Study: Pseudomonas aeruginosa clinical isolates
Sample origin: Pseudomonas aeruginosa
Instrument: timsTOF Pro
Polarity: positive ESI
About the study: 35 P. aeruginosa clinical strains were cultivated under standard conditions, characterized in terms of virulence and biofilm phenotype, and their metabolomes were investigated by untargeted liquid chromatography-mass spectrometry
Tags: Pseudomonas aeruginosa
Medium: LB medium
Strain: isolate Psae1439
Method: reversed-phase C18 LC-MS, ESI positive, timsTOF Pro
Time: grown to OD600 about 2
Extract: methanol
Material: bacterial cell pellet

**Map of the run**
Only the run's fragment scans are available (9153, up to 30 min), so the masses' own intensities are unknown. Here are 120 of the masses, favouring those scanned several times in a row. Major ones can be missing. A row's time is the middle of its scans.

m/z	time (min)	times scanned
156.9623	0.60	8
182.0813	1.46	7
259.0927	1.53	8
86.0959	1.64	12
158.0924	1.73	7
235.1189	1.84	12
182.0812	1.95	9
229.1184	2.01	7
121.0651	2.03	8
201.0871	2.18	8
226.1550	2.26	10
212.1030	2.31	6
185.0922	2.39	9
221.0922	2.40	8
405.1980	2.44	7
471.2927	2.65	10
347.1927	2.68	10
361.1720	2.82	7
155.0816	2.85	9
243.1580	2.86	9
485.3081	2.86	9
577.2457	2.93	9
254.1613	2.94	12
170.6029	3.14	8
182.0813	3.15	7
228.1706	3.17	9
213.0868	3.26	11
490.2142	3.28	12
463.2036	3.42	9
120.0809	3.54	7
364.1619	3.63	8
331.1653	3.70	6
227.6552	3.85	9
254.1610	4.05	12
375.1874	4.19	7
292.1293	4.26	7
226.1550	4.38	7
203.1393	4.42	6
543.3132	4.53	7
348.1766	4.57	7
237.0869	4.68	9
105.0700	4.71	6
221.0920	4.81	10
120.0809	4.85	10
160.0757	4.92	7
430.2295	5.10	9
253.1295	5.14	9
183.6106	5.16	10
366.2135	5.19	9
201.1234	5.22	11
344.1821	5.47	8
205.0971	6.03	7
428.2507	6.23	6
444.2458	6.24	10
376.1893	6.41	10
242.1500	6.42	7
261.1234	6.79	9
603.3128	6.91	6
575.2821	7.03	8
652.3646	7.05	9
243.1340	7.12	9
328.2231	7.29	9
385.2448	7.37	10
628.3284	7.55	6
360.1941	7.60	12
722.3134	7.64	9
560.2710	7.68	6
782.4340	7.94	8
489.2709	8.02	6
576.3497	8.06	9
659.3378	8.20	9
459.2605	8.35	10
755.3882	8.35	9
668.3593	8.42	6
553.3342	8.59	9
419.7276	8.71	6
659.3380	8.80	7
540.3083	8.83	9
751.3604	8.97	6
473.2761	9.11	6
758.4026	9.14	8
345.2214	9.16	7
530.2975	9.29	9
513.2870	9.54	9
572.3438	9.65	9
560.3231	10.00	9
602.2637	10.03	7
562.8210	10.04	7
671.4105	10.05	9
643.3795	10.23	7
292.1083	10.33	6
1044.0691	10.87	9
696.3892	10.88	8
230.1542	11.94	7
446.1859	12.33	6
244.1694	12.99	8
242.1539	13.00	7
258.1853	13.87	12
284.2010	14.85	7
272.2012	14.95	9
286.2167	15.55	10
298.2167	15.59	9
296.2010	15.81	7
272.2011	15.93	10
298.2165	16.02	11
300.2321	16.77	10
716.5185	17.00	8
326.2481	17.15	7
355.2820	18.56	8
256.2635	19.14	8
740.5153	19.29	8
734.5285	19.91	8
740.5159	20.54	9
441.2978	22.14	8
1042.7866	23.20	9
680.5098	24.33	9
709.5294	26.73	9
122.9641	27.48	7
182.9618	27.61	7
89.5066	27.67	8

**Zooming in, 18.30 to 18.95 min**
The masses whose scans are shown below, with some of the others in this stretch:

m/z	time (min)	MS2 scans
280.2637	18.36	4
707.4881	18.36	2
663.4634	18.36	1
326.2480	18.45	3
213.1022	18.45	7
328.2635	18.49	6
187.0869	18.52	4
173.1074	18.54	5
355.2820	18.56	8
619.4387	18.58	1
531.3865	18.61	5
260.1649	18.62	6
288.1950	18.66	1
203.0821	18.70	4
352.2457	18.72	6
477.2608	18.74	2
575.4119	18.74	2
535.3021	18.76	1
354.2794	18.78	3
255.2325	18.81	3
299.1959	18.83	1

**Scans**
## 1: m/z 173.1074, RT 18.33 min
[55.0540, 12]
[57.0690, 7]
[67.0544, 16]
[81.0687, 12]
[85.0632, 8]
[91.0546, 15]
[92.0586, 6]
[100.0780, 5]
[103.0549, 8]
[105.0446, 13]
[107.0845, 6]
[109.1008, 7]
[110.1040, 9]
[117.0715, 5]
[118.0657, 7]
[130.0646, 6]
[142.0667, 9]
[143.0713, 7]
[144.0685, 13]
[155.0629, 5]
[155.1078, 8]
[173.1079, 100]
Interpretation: Composition C11H13N2+; not identified further. Estimated probability 0.95.
Peaks: 173.1079: C11H13N2+ precursor | 144.0685: C9H8N2+• | 130.0646: C9H8N+ (loss of C2H5N) | 118.0657: C8H8N+ (loss of C3H5N) | 105.0446: C6H5N2+ (loss of C5H8) | 103.0549: C8H7+ (loss of C3H6N2) | 91.0546: C7H7+ (loss of C4H6N2) | 67.0544: C5H7+ | 57.0690: C4H9+ | 55.0540: C4H7+

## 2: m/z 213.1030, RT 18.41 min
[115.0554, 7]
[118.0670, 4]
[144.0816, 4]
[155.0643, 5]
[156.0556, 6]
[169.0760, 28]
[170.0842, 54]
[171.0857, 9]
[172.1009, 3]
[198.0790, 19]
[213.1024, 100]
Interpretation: [M+H]+ of Harmine (C13H12N2O); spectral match. COc1ccc2c(c1)[nH]c1c(C)nccc12. Compound class: Alkaloids and derivatives / Harmala alkaloids.
Peaks: 213.1024: C13H13N2O+ precursor | 198.0790: C12H10N2O+• | 170.0842: C11H10N2+• | 169.0760: C11H9N2+ (loss of C2H4O) | 144.0816: C10H10N+ (loss of C3H3NO)

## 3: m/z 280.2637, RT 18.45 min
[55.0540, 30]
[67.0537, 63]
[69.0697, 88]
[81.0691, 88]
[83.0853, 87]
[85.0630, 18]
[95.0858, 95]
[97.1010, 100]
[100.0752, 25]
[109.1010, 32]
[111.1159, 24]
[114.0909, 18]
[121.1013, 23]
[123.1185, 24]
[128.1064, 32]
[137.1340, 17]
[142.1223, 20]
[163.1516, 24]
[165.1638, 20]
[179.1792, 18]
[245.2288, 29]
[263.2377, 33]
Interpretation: Composition C18H34NO+; not identified further. Estimated probability 1.00.
Peaks: 263.2377: C18H31O+ (loss of NH3) | 179.1792: C13H23+ | 165.1638: C12H21+ | 142.1223: C8H16NO+ | 128.1064: C7H14NO+ | 121.1013: C9H13+ | 114.0909: C6H12NO+ | 109.1010: C8H13+ | 100.0752: C5H10NO+ | 97.1010: C7H13+ | 95.0858: C7H11+ | 83.0853: C6H11+ | 81.0691: C6H9+ | 69.0697: C5H9+ | 67.0537: C5H7+ | 55.0540: C4H7+

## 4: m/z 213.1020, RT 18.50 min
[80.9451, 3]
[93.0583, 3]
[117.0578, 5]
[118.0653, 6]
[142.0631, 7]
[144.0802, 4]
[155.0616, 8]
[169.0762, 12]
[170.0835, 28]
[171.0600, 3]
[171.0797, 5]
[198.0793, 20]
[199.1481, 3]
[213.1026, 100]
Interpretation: Formula C13H12N2O, ion [M+H]+. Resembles Harmine (COc1ccc2c(c1)[nH]c1c(C)nccc12) but not peak for peak; possibly an isomer.
Peaks: 213.1026: C13H13N2O+ precursor | 198.0793: C12H10N2O+• | 170.0835: C11H10N2+• | 169.0762: C11H9N2+ (loss of C2H4O) | 144.0802: C10H10N+ (loss of C3H3NO) | 118.0653: C8H8N+ (loss of C5H5NO) | 93.0583: C6H7N+•

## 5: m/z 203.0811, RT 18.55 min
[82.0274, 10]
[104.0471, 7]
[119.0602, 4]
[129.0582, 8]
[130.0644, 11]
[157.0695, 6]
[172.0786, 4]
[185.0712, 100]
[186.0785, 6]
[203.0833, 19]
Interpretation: Tentative: Vasicinone (C11H10N2O2, [M+H]+), O=c1c2ccccc2nc2n1CCC2O, or a close isomer. Belongs to Organoheterocyclic compounds > Diazanaphthalenes.
Peaks: 203.0833: C11H11N2O2+ precursor | 185.0712: C11H9N2O+ (loss of H2O) | 130.0644: C9H8N+ (loss of C2H3NO2)

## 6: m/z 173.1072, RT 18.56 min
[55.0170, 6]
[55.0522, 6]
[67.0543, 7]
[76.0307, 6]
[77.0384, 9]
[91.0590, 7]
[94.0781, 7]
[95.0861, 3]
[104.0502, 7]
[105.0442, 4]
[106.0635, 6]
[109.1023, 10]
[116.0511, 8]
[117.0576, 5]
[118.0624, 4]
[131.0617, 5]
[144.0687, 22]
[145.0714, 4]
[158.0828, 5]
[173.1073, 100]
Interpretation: Composition C11H13N2+; not identified further. Estimated probability 0.96.
Peaks: 173.1073: C11H13N2+ precursor | 144.0687: C9H8N2+• | 117.0576: C8H7N+• | 105.0442: C6H5N2+ (loss of C5H8) | 104.0502: C7H6N+ (loss of C4H7N) | 95.0861: C7H11+ (loss of C4H2N2) | 77.0384: C6H5+ (loss of C5H8N2) | 76.0307: C6H4+• | 67.0543: C5H7+

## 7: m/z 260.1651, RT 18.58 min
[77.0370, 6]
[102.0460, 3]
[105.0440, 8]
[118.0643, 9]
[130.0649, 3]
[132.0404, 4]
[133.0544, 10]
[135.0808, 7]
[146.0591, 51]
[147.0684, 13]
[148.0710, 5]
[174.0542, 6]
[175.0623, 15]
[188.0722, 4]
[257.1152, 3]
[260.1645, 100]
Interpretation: Composition C16H22NO2+; not identified further. This scan alone may not settle the call.

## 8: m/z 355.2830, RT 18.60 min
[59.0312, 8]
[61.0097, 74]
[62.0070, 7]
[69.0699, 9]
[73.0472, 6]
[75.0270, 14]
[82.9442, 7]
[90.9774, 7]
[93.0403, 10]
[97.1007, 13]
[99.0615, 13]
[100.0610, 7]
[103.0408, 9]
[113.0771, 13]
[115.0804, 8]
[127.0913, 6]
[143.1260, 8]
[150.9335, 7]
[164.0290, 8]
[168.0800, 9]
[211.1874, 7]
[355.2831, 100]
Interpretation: Small ions: 97.1007 C7H13+, 69.0699 C5H9+. No confident formula. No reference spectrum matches.

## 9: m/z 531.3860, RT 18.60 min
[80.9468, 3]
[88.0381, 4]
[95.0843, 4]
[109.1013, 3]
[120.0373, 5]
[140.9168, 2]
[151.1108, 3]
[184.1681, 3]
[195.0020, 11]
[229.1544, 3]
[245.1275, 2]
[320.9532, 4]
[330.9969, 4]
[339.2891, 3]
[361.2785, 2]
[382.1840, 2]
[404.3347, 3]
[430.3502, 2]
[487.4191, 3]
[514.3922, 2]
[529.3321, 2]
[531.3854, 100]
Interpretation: Best ion formula, uncertain: C27H56NaO8+. This ion alone may not settle the call.

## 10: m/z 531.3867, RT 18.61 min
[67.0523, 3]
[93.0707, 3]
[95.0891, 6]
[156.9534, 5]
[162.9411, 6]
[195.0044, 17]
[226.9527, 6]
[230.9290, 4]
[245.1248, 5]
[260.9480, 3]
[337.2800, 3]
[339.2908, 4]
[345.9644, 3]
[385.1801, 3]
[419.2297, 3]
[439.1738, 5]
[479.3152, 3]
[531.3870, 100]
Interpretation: Composition C27H56NaO8+; not identified further. This ion alone may not settle the call.

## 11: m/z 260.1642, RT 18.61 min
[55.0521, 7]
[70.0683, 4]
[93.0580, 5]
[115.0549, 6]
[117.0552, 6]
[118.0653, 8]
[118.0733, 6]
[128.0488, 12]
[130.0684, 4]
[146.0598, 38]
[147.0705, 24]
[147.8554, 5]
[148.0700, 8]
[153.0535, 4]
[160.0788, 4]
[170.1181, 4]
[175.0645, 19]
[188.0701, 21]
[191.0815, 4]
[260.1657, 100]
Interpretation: Composition C16H22NO2+; not identified further. This scan alone may not settle the call.

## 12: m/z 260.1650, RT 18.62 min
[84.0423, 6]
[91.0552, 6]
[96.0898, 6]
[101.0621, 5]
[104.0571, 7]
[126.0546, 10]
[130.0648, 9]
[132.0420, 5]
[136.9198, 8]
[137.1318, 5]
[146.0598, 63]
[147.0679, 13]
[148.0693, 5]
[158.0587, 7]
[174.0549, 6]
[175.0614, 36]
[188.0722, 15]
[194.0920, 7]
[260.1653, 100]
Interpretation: [M+H]+ of C16H21NO2, probably 2-heptyl-3-hydroxy-4(1H)-Quinolone, CCCCCCCc1nc2ccccc2c(O)c1O. This scan alone may not settle the call. Estimated probability 0.75.
Chance of each structure for C16H21NO2 [M+H]+: 2-heptyl-3-hydroxy-4(1H)-Quinolone, CCCCCCCc1nc2ccccc2c(O)c1O 75% | other 25%
Peaks: 260.1653: C16H22NO2+ precursor | 174.0549: C10H8NO2+ (loss of C6H14) | 147.0679: C9H9NO+• | 146.0598: C9H8NO+ | 137.1318: C10H17+ | 130.0648: C9H8N+ | 126.0546: C6H8NO2+ | 91.0552: C7H7+

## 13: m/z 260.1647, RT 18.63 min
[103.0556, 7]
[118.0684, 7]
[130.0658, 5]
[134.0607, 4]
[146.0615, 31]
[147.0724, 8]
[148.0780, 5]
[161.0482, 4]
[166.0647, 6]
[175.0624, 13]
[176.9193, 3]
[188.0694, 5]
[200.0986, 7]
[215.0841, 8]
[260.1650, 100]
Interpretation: Composition C16H22NO2+; not identified further.

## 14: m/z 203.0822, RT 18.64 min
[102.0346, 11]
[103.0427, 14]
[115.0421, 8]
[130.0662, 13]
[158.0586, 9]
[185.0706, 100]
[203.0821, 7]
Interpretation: Tentatively Vasicinone, O=c1c2ccccc2nc2n1CCC2O (C11H10N2O2, [M+H]+). Estimated probability 0.63. Class: Diazanaphthalenes.
Chance of each structure for C11H10N2O2 [M+H]+: Vasicinone, O=c1c2ccccc2nc2n1CCC2O 63% | other 37%
Peaks: 203.0821: C11H11N2O2+ precursor | 185.0706: C11H9N2O+ (loss of H2O) | 130.0662: C9H8N+ (loss of C2H3NO2) | 103.0427: C7H5N+• | 102.0346: C7H4N+

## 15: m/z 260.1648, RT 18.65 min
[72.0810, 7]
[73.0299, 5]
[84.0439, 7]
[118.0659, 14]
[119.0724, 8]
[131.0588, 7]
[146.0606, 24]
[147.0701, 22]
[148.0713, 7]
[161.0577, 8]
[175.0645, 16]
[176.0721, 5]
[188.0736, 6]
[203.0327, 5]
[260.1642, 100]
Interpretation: Composition C16H22NO2+; not identified further. This scan alone may not settle the call.

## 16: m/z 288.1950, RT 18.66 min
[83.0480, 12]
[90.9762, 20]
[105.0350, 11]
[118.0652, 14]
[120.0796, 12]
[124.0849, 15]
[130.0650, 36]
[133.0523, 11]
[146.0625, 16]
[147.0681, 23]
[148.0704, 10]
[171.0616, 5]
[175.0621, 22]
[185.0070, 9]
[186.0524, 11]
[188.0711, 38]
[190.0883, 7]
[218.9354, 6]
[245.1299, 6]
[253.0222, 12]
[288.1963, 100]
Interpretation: Composition C18H26NO2+; not identified further.

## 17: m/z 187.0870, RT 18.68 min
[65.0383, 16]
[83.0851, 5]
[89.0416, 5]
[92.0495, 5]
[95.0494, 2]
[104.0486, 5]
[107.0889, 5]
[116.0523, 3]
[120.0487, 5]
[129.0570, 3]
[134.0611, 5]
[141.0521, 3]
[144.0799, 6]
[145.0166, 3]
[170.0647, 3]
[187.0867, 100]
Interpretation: Ion C11H11N2O+, likely [M+H]+ of C11H10N2O; structure open.

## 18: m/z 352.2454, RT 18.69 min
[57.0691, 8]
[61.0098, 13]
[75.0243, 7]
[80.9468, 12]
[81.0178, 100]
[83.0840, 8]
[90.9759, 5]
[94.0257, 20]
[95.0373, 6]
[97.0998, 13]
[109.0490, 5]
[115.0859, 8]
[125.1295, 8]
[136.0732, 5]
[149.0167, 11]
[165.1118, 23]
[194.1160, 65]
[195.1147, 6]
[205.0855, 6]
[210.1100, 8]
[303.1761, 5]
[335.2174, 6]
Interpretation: Best ion formula, uncertain: C18H35NNaO4+. This scan alone may not settle the call. Estimated probability 0.73.
Chance of each structure for C18H35NO4 [M+Na]+: CCCCCCCCC1OOC(CCCCCCCC(N)=O)O1 (in silico) 11% | other 89%
Peaks: 210.1100: C9H17NNaO3+ | 194.1160: C9H17NNaO2+ | 165.1118: C7H17O4+ | 136.0732: C6H11NNaO+ | 109.0490: C3H9O4+ | 94.0257: C3H5NNaO+ | 57.0691: C4H9+

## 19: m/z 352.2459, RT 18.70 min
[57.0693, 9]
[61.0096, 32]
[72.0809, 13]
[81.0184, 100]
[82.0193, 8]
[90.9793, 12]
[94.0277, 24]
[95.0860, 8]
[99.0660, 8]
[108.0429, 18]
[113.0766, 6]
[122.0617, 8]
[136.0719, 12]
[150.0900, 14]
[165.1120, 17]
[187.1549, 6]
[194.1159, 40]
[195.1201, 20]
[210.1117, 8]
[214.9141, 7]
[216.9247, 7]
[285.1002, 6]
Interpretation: Best ion formula, uncertain: C18H35NNaO4+. This scan alone may not settle the call. Estimated probability 0.73.
Chance of each structure for C18H35NO4 [M+Na]+: CCCCCCCCC1OOC(CCCCCCCC(N)=O)O1 (in silico) 11% | other 89%
Peaks: 194.1159: C9H17NNaO2+ | 165.1120: C7H17O4+ | 150.0900: C7H13NNaO+ | 108.0429: C4H7NNaO+ | 95.0860: C7H11+ | 72.0809: C4H10N+ | 57.0693: C4H9+

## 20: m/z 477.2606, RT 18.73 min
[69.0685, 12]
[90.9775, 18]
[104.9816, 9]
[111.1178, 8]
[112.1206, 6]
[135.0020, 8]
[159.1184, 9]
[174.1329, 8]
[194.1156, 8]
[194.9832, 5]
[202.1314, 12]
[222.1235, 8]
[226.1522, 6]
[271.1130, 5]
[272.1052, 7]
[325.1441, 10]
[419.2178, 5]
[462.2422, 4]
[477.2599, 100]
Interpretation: Best ion formula, uncertain: C28H38NaO5+. This ion alone may not settle the call.

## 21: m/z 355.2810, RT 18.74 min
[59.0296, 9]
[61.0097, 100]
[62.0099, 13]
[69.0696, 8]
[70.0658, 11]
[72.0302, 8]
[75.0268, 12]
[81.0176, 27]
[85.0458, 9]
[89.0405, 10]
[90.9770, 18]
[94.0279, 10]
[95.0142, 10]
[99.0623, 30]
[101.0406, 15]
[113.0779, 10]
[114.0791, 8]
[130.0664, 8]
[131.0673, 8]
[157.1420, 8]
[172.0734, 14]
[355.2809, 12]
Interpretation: Small ions: 70.0658 C4H8N+, 69.0696 C5H9+. No confident formula. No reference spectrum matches.

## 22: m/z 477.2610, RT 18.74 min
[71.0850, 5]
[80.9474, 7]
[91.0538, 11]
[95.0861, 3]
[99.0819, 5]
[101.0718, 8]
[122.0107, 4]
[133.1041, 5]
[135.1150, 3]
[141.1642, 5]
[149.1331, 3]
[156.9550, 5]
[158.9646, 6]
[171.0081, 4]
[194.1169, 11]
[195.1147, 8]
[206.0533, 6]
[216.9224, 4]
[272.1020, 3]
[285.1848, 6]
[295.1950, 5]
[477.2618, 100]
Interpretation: Best ion formula, uncertain: C28H38NaO5+. This ion alone may not settle the call.

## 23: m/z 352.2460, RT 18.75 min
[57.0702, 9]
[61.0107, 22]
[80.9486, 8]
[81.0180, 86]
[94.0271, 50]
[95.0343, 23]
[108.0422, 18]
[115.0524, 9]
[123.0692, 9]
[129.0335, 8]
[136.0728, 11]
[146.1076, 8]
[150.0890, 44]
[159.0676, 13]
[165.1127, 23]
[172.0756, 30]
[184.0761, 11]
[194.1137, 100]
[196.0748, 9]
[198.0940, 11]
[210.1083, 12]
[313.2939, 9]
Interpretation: Ion C18H35NNaO4+, likely [M+Na]+ of C18H35NO4; structure open. Estimated probability 0.70.
Chance of each structure for C18H35NO4 [M+Na]+: CCCCCCCCC1OOC(CCCCCCCC(N)=O)O1 (in silico) 19% | other 81%
Peaks: 165.1127: C7H17O4+ | 150.0890: C7H13NNaO+ | 136.0728: C6H11NNaO+ | 108.0422: C4H7NNaO+ | 95.0343: C2H7O4+ | 94.0271: C3H5NNaO+ | 57.0702: C4H9+

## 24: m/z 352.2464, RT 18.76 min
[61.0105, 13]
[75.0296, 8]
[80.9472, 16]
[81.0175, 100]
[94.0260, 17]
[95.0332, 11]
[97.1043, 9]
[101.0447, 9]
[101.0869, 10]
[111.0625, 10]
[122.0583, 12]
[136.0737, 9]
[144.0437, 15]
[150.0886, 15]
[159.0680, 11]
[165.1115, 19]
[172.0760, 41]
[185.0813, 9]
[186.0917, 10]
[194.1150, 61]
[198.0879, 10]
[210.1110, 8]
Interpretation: Ion C18H35NNaO4+, likely [M+Na]+ of C18H35NO4; structure open. This scan alone may not settle the call. Estimated probability 0.72.
Chance of each structure for C18H35NO4 [M+Na]+: CCCCCCCCC1OOC(CCCCCCCC(N)=O)O1 (in silico) 14% | other 86%
Peaks: 210.1110: C9H17NNaO3+ | 194.1150: C9H17NNaO2+ | 185.0813: C9H13O4+ | 165.1115: C7H17O4+ | 150.0886: C7H13NNaO+ | 136.0737: C6H11NNaO+ | 122.0583: C5H9NNaO+ | 95.0332: C2H7O4+ | 94.0260: C3H5NNaO+

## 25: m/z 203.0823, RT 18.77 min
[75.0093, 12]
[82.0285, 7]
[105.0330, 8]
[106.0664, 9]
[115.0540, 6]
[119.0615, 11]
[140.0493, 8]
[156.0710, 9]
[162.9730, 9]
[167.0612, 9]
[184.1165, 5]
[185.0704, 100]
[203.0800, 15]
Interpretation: Tentatively Vasicinone, O=c1c2ccccc2nc2n1CCC2O or a related isomer (C11H10N2O2, [M+H]+). Estimated probability 0.69.
Chance of each structure for C11H10N2O2 [M+H]+: Vasicinone, O=c1c2ccccc2nc2n1CCC2O 40% | other 60%
Peaks: 203.0800: C11H11N2O2+ precursor | 185.0704: C11H9N2O+ (loss of H2O) | 167.0612: C11H7N2+ (loss of 2 H2O) | 140.0493: C10H6N+ (loss of CH5NO2) | 115.0540: C9H7+ (loss of C2H4N2O2) | 105.0330: C7H5O+ (loss of C4H6N2O) | 82.0285: C4H4NO+

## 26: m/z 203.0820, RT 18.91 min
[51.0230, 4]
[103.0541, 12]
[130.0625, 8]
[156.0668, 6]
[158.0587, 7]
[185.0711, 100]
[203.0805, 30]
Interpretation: Ion C11H11N2O2+, likely [M+H]+ of C11H10N2O2; structure open. Estimated probability 0.96.
Chance of each structure for C11H10N2O2 [M+H]+: Vasicinone, O=c1c2ccccc2nc2n1CCC2O 11% | other 89%
Peaks: 203.0805: C11H11N2O2+ precursor | 185.0711: C11H9N2O+ (loss of H2O) | 103.0541: C8H7+ | 51.0230: C4H3+

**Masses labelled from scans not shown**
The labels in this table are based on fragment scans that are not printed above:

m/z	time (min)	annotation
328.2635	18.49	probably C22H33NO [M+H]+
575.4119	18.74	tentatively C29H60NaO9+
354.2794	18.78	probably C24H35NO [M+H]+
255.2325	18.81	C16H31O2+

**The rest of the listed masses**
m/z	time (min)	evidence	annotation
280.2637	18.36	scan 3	C18H34NO+
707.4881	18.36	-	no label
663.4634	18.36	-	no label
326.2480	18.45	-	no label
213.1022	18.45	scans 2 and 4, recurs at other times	putatively Harmine, C13H12N2O [M+H]+ (perhaps background, or a peak's tail)
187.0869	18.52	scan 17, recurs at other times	probably C11H10N2O [M+H]+ (perhaps background, or a peak's tail)
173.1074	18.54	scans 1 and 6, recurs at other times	C11H13N2+ (perhaps background, or a peak's tail)
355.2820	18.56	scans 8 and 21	no label
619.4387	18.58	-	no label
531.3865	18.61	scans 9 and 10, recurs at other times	tentatively C27H56NaO8+ (perhaps background, or a peak's tail)
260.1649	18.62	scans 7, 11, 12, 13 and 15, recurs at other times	likely 2-heptyl-3-hydroxy-4(1H)-Quinolone, C16H21NO2 [M+H]+ (perhaps background, or a peak's tail)
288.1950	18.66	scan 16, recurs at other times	probably C18H26NO2+ (perhaps background, or a peak's tail)
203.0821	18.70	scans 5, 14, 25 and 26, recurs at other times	tentatively Vasicinone or an isomer, C11H10N2O2 [M+H]+ (perhaps background, or a peak's tail)
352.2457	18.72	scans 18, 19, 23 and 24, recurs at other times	probably C18H35NO4 [M+Na]+ (perhaps background, or a peak's tail)
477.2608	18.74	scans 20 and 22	tentatively C28H38NaO5+
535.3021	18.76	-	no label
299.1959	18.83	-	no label